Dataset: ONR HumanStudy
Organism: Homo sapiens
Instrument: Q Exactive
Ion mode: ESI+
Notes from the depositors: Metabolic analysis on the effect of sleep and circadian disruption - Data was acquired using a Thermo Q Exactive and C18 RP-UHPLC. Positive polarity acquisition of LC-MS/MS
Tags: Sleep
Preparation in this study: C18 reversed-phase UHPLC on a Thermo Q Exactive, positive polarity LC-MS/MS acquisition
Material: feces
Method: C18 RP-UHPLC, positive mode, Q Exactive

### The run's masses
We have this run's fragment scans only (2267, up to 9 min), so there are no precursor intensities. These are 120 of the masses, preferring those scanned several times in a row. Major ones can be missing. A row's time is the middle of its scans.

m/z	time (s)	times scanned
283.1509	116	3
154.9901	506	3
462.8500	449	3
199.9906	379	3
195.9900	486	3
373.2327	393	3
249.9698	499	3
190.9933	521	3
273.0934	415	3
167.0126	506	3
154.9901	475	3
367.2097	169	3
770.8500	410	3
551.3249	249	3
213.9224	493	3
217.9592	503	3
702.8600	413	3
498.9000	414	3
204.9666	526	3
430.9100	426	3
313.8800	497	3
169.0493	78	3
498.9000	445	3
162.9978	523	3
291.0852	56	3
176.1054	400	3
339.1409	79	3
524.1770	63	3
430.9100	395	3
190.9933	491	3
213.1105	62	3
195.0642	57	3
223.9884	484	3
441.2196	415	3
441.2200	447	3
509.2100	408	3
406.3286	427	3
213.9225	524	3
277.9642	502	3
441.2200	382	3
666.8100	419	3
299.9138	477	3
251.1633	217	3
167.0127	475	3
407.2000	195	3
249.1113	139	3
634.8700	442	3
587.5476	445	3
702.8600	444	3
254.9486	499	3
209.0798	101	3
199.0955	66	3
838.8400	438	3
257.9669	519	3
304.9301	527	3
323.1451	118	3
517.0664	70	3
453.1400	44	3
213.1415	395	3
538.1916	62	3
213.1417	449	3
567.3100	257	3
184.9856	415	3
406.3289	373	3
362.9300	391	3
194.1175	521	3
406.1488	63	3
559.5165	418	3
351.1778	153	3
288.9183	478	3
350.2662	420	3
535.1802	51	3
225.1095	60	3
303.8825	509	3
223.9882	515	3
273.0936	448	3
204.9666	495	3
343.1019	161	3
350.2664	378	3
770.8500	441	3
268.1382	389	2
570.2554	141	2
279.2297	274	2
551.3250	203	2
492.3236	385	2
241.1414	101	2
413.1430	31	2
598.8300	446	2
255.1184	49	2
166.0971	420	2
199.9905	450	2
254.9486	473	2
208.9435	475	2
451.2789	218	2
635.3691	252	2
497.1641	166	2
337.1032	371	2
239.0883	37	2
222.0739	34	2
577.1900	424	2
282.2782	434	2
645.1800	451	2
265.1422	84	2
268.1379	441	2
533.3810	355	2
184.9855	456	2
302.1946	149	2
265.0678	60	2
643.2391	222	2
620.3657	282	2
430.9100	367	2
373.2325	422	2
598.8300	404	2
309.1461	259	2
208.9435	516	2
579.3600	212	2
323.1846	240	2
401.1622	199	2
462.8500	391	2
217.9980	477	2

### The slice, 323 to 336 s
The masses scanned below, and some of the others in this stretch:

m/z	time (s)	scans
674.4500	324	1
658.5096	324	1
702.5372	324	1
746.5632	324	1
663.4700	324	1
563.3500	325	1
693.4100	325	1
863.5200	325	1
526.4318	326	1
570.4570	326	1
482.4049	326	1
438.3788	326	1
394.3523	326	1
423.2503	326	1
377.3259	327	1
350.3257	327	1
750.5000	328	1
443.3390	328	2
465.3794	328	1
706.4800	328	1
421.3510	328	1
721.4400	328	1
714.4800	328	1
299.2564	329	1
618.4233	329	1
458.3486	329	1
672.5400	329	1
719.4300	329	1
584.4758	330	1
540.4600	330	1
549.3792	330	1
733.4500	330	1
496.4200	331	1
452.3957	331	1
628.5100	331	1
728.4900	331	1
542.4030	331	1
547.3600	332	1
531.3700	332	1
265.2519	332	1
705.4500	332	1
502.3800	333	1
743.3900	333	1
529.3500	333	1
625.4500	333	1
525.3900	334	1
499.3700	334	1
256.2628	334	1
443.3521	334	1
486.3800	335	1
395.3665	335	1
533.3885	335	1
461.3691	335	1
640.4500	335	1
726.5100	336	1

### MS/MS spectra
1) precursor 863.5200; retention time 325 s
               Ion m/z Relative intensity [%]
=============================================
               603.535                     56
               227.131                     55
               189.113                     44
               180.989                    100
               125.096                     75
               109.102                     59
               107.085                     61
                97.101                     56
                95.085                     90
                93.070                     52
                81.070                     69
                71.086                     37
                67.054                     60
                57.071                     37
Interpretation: Fragments with one fitting formula: 109.102 C8H13+, 107.085 C8H11+, 97.101 C7H13+, 95.085 C7H11+, 93.070 C7H9+, 81.070 C6H9+, 71.086 C5H11+, 67.054 C5H7+, 57.071 C4H9+. No confident formula. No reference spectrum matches.

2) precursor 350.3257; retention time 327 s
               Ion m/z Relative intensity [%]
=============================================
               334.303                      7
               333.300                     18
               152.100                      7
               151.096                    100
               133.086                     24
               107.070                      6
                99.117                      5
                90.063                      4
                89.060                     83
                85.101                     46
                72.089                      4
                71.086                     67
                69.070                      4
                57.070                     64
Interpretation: [M+NH4]+ of C19H40O4; a weak lead is 2-[2-(2-tridecoxyethoxy)ethoxy]ethanol, CCCCCCCCCCCCCOCCOCCOCCO or something close to it. Confidence 0.59.
Peaks:
  333.300: C19H41O4+ loss of NH3
  151.096: C6H15O4+
  107.070: C4H11O3+
  99.117: C7H15+
  85.101: C6H13+
  71.086: C5H11+
  57.070: C4H9+

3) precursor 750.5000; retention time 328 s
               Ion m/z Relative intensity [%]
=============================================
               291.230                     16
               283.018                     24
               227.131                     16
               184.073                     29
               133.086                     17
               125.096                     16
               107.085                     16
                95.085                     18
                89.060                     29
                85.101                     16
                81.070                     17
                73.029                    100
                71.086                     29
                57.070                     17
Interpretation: Best ion formula, uncertain: C38H72NO13+. Confidence 0.82. Likely class: Phenol ethers. This scan alone may not settle the call.
Peaks:
  291.230: C19H31O2+
  133.086: C6H13O3+
  107.085: C8H11+
  95.085: C7H11+
  89.060: C4H9O2+
  85.101: C6H13+
  81.070: C6H9+
  73.029: C3H5O2+
  71.086: C5H11+
  57.070: C4H9+

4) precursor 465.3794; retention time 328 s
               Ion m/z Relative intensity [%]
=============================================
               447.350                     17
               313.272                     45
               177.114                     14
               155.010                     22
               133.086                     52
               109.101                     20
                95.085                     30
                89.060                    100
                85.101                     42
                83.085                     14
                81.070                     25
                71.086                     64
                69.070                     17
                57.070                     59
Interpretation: Best ion formula, uncertain: C25H53O7+. Another ion of the same compound would help confirm this. Confidence 0.65.
Peaks:
  109.101: C8H13+
  95.085: C7H11+
  85.101: C6H13+
  83.085: C6H11+
  81.070: C6H9+
  71.086: C5H11+
  69.070: C5H9+
  57.070: C4H9+

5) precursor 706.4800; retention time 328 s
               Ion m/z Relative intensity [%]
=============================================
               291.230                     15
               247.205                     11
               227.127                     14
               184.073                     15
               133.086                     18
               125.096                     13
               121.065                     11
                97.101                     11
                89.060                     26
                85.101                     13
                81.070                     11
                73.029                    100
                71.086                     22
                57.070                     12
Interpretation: Fragments with one fitting formula: 97.101 C7H13+, 89.060 C4H9O2+, 85.101 C6H13+, 81.070 C6H9+, 73.029 C3H5O2+, 71.086 C5H11+, 57.070 C4H9+. Possible markers: 89.060 (polyethylene glycol unit). No confident formula. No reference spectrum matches.

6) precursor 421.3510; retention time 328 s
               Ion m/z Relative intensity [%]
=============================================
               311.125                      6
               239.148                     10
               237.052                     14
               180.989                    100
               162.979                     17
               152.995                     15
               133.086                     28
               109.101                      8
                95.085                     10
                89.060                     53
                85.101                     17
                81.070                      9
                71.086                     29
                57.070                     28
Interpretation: Ion C23H49O6+, likely [M+H]+ of C23H48O6; structure open. Confidence 0.94. Likely class: Organooxygen compounds.
Peaks:
  239.148: C10H23O6+
  109.101: C8H13+
  95.085: C7H11+
  85.101: C6H13+
  81.070: C6H9+
  71.086: C5H11+
  57.070: C4H9+

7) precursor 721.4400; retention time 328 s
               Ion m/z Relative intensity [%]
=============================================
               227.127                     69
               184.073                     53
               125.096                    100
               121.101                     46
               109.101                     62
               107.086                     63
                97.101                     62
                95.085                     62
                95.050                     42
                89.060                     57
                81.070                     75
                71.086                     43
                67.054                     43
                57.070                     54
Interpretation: Fragments with one fitting formula: 121.101 C9H13+, 109.101 C8H13+, 107.086 C8H11+, 97.101 C7H13+, 95.085 C7H11+, 95.050 C6H7O+, 89.060 C4H9O2+, 81.070 C6H9+, 71.086 C5H11+, 67.054 C5H7+, 57.070 C4H9+. Possible markers: 89.060 (polyethylene glycol unit). No confident formula. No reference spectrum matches.

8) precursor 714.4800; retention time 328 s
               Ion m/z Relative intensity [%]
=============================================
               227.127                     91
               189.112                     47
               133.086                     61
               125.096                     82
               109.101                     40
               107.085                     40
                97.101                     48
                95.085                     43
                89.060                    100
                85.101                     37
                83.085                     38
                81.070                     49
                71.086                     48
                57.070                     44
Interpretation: Fragments with one fitting formula: 109.101 C8H13+, 107.085 C8H11+, 97.101 C7H13+, 95.085 C7H11+, 89.060 C4H9O2+, 85.101 C6H13+, 83.085 C6H11+, 81.070 C6H9+, 71.086 C5H11+, 57.070 C4H9+. Possible markers: 89.060 (polyethylene glycol unit). Formula candidates: C38H68NO11+, score 0.11. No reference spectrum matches.

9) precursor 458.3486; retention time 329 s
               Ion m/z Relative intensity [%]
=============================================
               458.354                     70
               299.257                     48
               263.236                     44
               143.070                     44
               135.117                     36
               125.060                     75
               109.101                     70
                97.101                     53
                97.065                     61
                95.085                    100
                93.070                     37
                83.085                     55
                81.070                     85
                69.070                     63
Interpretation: Fragments with one fitting formula: 135.117 C10H15+, 109.101 C8H13+, 97.101 C7H13+, 95.085 C7H11+, 93.070 C7H9+, 83.085 C6H11+, 81.070 C6H9+, 69.070 C5H9+. Formula candidates: C25H48NO6+, score 0.45. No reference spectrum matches.

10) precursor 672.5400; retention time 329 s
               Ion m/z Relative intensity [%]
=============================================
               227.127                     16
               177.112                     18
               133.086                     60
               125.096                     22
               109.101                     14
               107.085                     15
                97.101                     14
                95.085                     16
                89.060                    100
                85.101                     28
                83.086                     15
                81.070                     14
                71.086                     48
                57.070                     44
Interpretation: [M+NH4]+ of C38H70O8; a weak lead is CCCCCCCCCCCCCCCCCCc1ccc(OCCOCCOCCOCCOCCOCCOCCO)cc1 or something close to it. Confidence 0.52.
Peaks:
  227.127: C12H19O4+
  109.101: C8H13+
  107.085: C8H11+
  97.101: C7H13+
  95.085: C7H11+
  85.101: C6H13+
  83.086: C6H11+
  81.070: C6H9+
  71.086: C5H11+
  57.070: C4H9+
Candidates for C38H70O8 [M+NH4]+, with the chance of each:
  CCCCCCCCCCCCCCCCCCc1ccc(OCCOCCOCCOCCOCCOCCOCCO)cc1: 26%
  CCCCCCCCCOCCOCCOCCOCCOCCOCCOCCOc1ccc(CCCCCCCCC)cc1 (in silico): 5%
  not listed: 69%

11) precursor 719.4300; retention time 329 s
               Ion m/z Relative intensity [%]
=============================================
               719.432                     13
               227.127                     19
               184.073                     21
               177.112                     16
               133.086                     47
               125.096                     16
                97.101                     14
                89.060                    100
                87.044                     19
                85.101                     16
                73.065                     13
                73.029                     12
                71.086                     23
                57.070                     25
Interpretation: Fragments with one fitting formula: 97.101 C7H13+, 89.060 C4H9O2+, 87.044 C4H7O2+, 85.101 C6H13+, 73.029 C3H5O2+, 71.086 C5H11+, 57.070 C4H9+. Possible markers: 89.060 (polyethylene glycol unit). No confident formula. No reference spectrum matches.

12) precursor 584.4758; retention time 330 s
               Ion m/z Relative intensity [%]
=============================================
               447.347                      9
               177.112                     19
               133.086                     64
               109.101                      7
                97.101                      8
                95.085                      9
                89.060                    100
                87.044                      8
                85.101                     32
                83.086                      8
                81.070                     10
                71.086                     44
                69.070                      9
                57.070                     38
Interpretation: [M+NH4]+ of C30H62O9; a weak lead is CCCCCCCCCCCCCCOCCOCCOCCOCCOCCOCCOCCOCCO or something close to it. Confidence 0.52.
Peaks:
  177.112: C8H17O4+
  133.086: C6H13O3+
  109.101: C8H13+
  97.101: C7H13+
  95.085: C7H11+
  89.060: C4H9O2+
  87.044: C4H7O2+
  85.101: C6H13+
  83.086: C6H11+
  81.070: C6H9+
  71.086: C5H11+
  69.070: C5H9+
  57.070: C4H9+
Candidates for C30H62O9 [M+NH4]+, with the chance of each:
  CCCCCCCCCCCCCCOCCOCCOCCOCCOCCOCCOCCOCCO: 38%
  not listed: 62%

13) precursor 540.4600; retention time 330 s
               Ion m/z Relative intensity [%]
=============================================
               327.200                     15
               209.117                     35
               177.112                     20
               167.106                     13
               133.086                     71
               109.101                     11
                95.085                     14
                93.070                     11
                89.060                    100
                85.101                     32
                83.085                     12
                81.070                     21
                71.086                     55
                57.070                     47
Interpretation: Best ion formula, uncertain: C32H62NO5+. The call may need more than this one scan. Confidence 0.55.
Peaks:
  209.117: C12H17O3+
  167.106: C10H15O2+
  109.101: C8H13+
  95.085: C7H11+
  93.070: C7H9+
  85.101: C6H13+
  83.085: C6H11+
  81.070: C6H9+
  71.086: C5H11+
  57.070: C4H9+

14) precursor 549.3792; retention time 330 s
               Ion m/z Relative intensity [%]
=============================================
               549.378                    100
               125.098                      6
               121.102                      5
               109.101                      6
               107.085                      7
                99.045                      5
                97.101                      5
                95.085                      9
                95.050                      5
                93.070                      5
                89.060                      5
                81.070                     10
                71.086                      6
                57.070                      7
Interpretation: Formula candidates: C32H53O7+, score 0.64. Top candidate: [M+H]+ of C32H52O7. Under C32H53O7+: fragments: 121.102 C9H13+, 109.101 C8H13+, 107.085 C8H11+, 99.045 C5H7O2+, 97.101 C7H13+, 95.085 C7H11+, 95.050 C6H7O+, 93.070 C7H9+, 81.070 C6H9+, 71.086 C5H11+, 57.070 C4H9+. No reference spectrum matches. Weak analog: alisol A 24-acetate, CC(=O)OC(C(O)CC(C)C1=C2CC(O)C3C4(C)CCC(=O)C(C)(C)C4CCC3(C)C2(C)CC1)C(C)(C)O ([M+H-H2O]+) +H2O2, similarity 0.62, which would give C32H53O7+.

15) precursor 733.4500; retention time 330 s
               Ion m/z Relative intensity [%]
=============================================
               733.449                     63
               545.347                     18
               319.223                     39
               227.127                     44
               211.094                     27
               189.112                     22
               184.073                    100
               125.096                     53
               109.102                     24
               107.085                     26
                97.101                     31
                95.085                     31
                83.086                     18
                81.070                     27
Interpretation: Fragments with one fitting formula: 109.102 C8H13+, 107.085 C8H11+, 97.101 C7H13+, 95.085 C7H11+, 83.086 C6H11+, 81.070 C6H9+. No confident formula. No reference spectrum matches.

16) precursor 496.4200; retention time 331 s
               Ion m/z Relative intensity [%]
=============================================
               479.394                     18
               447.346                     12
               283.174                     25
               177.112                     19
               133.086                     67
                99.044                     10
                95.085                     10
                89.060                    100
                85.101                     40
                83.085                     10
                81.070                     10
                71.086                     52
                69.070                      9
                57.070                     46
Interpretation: [M+NH4]+ of C26H54O7; a weak lead is 3,6,9,12,15,18-Hexaoxadotriacontan-1-ol, CCCCCCCCCCCCCCOCCOCCOCCOCCOCCOCCO or something close to it. Confidence 0.64.
Peaks:
  479.394: C26H55O7+ loss of NH3
  283.174: C12H27O7+
  99.044: C5H7O2+
  95.085: C7H11+
  85.101: C6H13+
  83.085: C6H11+
  81.070: C6H9+
  71.086: C5H11+
  69.070: C5H9+
  57.070: C4H9+

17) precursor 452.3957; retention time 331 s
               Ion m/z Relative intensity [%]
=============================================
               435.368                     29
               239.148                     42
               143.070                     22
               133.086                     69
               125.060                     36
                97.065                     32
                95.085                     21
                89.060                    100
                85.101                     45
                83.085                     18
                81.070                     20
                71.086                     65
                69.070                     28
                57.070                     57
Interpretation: [M+NH4]+ of C24H50O6; a weak lead is CCCCCCCCCCCCCCOCCOCCOCCOCCOCCO or something close to it. Confidence 0.51. Likely class: Organooxygen compounds.
Peaks:
  435.368: C24H51O6+ loss of NH3
  239.148: C10H23O6+
  143.070: C7H11O3+
  125.060: C7H9O2+
  97.065: C6H9O+
  95.085: C7H11+
  85.101: C6H13+
  83.085: C6H11+
  81.070: C6H9+
  71.086: C5H11+
  69.070: C5H9+
  57.070: C4H9+

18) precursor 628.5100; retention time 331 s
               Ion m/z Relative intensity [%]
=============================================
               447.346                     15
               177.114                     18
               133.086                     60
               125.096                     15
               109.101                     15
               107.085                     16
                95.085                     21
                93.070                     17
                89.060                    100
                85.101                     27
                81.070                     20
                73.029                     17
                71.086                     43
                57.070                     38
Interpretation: Fragments with one fitting formula: 109.101 C8H13+, 107.085 C8H11+, 95.085 C7H11+, 93.070 C7H9+, 89.060 C4H9O2+, 85.101 C6H13+, 81.070 C6H9+, 73.029 C3H5O2+, 71.086 C5H11+, 57.070 C4H9+. Possible markers: 89.060 (polyethylene glycol unit). No confident formula. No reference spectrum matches.

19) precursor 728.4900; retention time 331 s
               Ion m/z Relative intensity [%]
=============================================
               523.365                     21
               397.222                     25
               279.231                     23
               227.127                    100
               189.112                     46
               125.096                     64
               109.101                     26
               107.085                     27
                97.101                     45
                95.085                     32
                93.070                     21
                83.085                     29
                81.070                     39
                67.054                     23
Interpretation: Best ion formula, uncertain: C39H70NO11+.
Peaks:
  523.365: C30H51O7+
  397.222: C21H33O7+
  279.231: C18H31O2+
  227.127: C12H19O4+
  189.112: C9H17O4+
  109.101: C8H13+
  107.085: C8H11+
  97.101: C7H13+
  95.085: C7H11+
  93.070: C7H9+
  83.085: C6H11+
  81.070: C6H9+
  67.054: C5H7+

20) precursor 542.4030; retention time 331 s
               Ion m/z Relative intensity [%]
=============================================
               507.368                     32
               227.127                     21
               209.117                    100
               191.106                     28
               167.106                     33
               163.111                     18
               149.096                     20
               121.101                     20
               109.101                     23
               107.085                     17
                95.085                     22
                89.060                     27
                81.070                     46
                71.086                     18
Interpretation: Neutral losses: H2O + NH3 to 507.368. Fragments with one fitting formula: 121.101 C9H13+, 109.101 C8H13+, 107.085 C8H11+, 95.085 C7H11+, 89.060 C4H9O2+, 81.070 C6H9+, 71.086 C5H11+. Possible markers: 89.060 (polyethylene glycol unit). Formula candidates: C30H56NO7+, score 0.38. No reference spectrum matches.

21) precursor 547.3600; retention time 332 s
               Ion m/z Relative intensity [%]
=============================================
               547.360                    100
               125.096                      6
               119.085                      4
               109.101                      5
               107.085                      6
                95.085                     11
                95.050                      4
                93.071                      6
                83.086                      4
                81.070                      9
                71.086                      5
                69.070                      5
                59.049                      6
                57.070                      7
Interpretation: Ion C27H56KO8+, likely [M+K]+ of C27H56O8; structure open. Another ion of the same compound would help confirm this. Confidence 0.75.
Peaks:
  547.360: precursor
  119.085: C9H11+
  109.101: C8H13+
  107.085: C8H11+
  95.085: C7H11+
  95.050: C6H7O+
  93.071: C7H9+
  83.086: C6H11+
  81.070: C6H9+
  71.086: C5H11+
  69.070: C5H9+
  59.049: C3H7O+
  57.070: C4H9+

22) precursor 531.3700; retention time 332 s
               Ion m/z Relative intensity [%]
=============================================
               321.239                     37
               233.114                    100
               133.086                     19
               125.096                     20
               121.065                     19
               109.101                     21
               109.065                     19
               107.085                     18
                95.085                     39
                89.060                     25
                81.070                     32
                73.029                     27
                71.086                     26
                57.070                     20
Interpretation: Best ion formula, uncertain: C28H52NO8+. What was isolated is the M+1 isotope of that ion. Confidence 0.57.

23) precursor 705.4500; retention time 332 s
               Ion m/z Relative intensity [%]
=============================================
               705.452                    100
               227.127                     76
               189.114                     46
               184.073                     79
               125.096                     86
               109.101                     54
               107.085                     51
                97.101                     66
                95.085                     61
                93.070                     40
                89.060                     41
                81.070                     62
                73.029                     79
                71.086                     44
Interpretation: Fragments with one fitting formula: 109.101 C8H13+, 107.085 C8H11+, 97.101 C7H13+, 95.085 C7H11+, 93.070 C7H9+, 89.060 C4H9O2+, 81.070 C6H9+, 73.029 C3H5O2+, 71.086 C5H11+. Possible markers: 89.060 (polyethylene glycol unit). No confident formula. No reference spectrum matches.

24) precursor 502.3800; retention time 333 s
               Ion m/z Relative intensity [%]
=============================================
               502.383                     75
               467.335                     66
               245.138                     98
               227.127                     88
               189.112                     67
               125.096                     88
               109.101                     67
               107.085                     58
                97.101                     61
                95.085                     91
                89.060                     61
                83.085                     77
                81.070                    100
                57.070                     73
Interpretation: Fragments with one fitting formula: 109.101 C8H13+, 107.085 C8H11+, 97.101 C7H13+, 95.085 C7H11+, 89.060 C4H9O2+, 83.085 C6H11+, 81.070 C6H9+, 57.070 C4H9+. Possible markers: 89.060 (polyethylene glycol unit). No confident formula. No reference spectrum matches.

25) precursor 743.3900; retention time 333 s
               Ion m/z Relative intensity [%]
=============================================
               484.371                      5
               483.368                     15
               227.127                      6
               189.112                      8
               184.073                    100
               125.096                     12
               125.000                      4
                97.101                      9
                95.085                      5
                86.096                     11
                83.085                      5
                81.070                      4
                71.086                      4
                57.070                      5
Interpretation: Fragments with one fitting formula: 97.101 C7H13+, 95.085 C7H11+, 86.096 C5H12N+, 57.070 C4H9+. No confident formula. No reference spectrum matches.

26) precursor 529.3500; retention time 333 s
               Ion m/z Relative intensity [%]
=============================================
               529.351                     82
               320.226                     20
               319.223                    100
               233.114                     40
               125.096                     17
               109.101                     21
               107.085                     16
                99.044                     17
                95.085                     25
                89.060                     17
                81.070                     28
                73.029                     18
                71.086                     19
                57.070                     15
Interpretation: Ion C30H50NaO6+, likely [M+Na]+ of C30H50O6; structure open. Confidence 0.77.
Peaks:
  529.351: precursor
  319.223: C18H32NaO3+
  233.114: C12H18NaO3+
  109.101: C8H13+
  107.085: C8H11+
  99.044: C5H7O2+
  95.085: C7H11+
  81.070: C6H9+
  73.029: C3H5O2+
  71.086: C5H11+
  57.070: C4H9+

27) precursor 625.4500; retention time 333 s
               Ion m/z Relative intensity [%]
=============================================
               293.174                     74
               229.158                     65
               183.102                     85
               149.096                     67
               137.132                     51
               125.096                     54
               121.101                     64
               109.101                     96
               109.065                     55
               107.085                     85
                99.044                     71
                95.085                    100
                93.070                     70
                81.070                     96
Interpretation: Best ion formula, uncertain: C32H65O11+. Another ion of the same compound would help confirm this. Confidence 0.87.
Peaks:
  293.174: C17H25O4+
  229.158: C16H21O+
  183.102: C10H15O3+
  149.096: C10H13O+
  137.132: C10H17+
  121.101: C9H13+
  109.101: C8H13+
  109.065: C7H9O+
  107.085: C8H11+
  99.044: C5H7O2+
  95.085: C7H11+
  93.070: C7H9+
  81.070: C6H9+

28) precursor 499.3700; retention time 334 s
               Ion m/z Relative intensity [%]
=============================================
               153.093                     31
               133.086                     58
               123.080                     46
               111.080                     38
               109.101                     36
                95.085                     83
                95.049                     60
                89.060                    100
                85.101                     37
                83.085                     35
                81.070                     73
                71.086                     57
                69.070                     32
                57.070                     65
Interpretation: Fragments with one fitting formula: 109.101 C8H13+, 95.085 C7H11+, 89.060 C4H9O2+, 85.101 C6H13+, 83.085 C6H11+, 81.070 C6H9+, 71.086 C5H11+, 69.070 C5H9+, 57.070 C4H9+. Possible markers: 89.060 (polyethylene glycol unit). No confident formula. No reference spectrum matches.

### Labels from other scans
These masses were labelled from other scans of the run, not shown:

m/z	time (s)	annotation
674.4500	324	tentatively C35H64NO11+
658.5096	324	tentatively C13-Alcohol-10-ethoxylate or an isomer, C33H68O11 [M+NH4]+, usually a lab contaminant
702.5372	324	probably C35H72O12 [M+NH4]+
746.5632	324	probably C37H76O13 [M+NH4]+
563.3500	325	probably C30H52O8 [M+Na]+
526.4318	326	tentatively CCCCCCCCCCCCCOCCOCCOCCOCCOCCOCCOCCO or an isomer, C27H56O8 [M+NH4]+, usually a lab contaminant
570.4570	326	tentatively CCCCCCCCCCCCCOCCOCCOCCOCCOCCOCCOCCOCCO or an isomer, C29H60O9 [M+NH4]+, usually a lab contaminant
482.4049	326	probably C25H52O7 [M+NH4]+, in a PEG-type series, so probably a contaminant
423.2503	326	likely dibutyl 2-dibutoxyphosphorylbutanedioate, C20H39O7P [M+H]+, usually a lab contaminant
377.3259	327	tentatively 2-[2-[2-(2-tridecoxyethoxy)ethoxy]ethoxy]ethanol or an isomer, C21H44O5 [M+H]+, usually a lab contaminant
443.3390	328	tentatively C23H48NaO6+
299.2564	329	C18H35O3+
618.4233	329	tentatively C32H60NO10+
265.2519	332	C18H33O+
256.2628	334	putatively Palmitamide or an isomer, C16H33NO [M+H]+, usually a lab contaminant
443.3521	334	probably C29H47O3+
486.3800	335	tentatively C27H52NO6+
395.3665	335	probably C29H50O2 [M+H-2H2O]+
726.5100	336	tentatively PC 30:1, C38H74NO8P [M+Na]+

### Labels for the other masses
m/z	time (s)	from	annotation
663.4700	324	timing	probably [M+Na]+ of the molecule that gives 658.5096 (tentatively C13-Alcohol-10-ethoxylate or an isomer), usually a lab contaminant
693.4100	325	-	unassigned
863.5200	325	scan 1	unassigned
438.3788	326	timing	probably [M+NH4]+ of the molecule that gives 421.3510 (C23H48O6)
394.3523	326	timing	probably [M+NH4]+ of the molecule that gives 377.3259 (C21H44O5), usually a lab contaminant
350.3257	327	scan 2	tentatively 2-[2-(2-tridecoxyethoxy)ethoxy]ethanol or an isomer, C19H40O4 [M+NH4]+, usually a lab contaminant
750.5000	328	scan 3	tentatively C38H72NO13+
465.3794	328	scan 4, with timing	probably [M+H]+ of the molecule that gives 482.4049 (C25H52O7), in a PEG-type series, so probably a contaminant
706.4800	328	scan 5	unassigned
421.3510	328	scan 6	probably C23H48O6 [M+H]+
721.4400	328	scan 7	unassigned
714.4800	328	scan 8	unassigned
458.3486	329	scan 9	unassigned
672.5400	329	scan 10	tentatively CCCCCCCCCCCCCCCCCCc1ccc(OCCOCCOCCOCCOCCOCCOCCO)cc1 or an isomer, C38H70O8 [M+NH4]+, usually a lab contaminant
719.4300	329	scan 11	unassigned
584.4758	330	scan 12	tentatively CCCCCCCCCCCCCCOCCOCCOCCOCCOCCOCCOCCOCCO or an isomer, C30H62O9 [M+NH4]+, usually a lab contaminant
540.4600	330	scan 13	tentatively C32H62NO5+
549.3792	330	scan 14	unassigned
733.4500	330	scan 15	unassigned
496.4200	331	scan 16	tentatively 3,6,9,12,15,18-Hexaoxadotriacontan-1-ol or an isomer, C26H54O7 [M+NH4]+, usually a lab contaminant
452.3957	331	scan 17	tentatively CCCCCCCCCCCCCCOCCOCCOCCOCCOCCO or an isomer, C24H50O6 [M+NH4]+, usually a lab contaminant
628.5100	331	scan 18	unassigned
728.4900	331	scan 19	tentatively C39H70NO11+
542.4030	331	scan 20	unassigned
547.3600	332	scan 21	probably C27H56O8 [M+K]+
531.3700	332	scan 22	perhaps an isotope peak of C28H52NO8+
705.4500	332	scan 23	unassigned
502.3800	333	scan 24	unassigned
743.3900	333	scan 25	unassigned
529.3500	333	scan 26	probably C30H50O6 [M+Na]+
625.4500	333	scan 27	tentatively C32H65O11+
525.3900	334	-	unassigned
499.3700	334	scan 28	unassigned
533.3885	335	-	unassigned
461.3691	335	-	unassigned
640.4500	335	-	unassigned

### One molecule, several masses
- At 324 s, 2 masses probably come from one molecule, tentatively C13-Alcohol-10-ethoxylate or an isomer (C33H68O11), usually a lab contaminant: 658.5096 [M+NH4]+ and 663.4700 [M+Na]+.
- At 326 s, 2 masses probably come from one molecule, C25H52O7, in a PEG-type series, so probably a contaminant: 482.4049 [M+NH4]+ and 465.3794 [M+H]+.
- At 327 s, 2 masses probably come from one molecule, tentatively 2-[2-[2-(2-tridecoxyethoxy)ethoxy]ethoxy]ethanol or an isomer (C21H44O5), usually a lab contaminant: 377.3259 [M+H]+ and 394.3523 [M+NH4]+.
- At 328 s, 2 masses probably come from one molecule, C23H48O6: 421.3510 [M+H]+ and 438.3788 [M+NH4]+.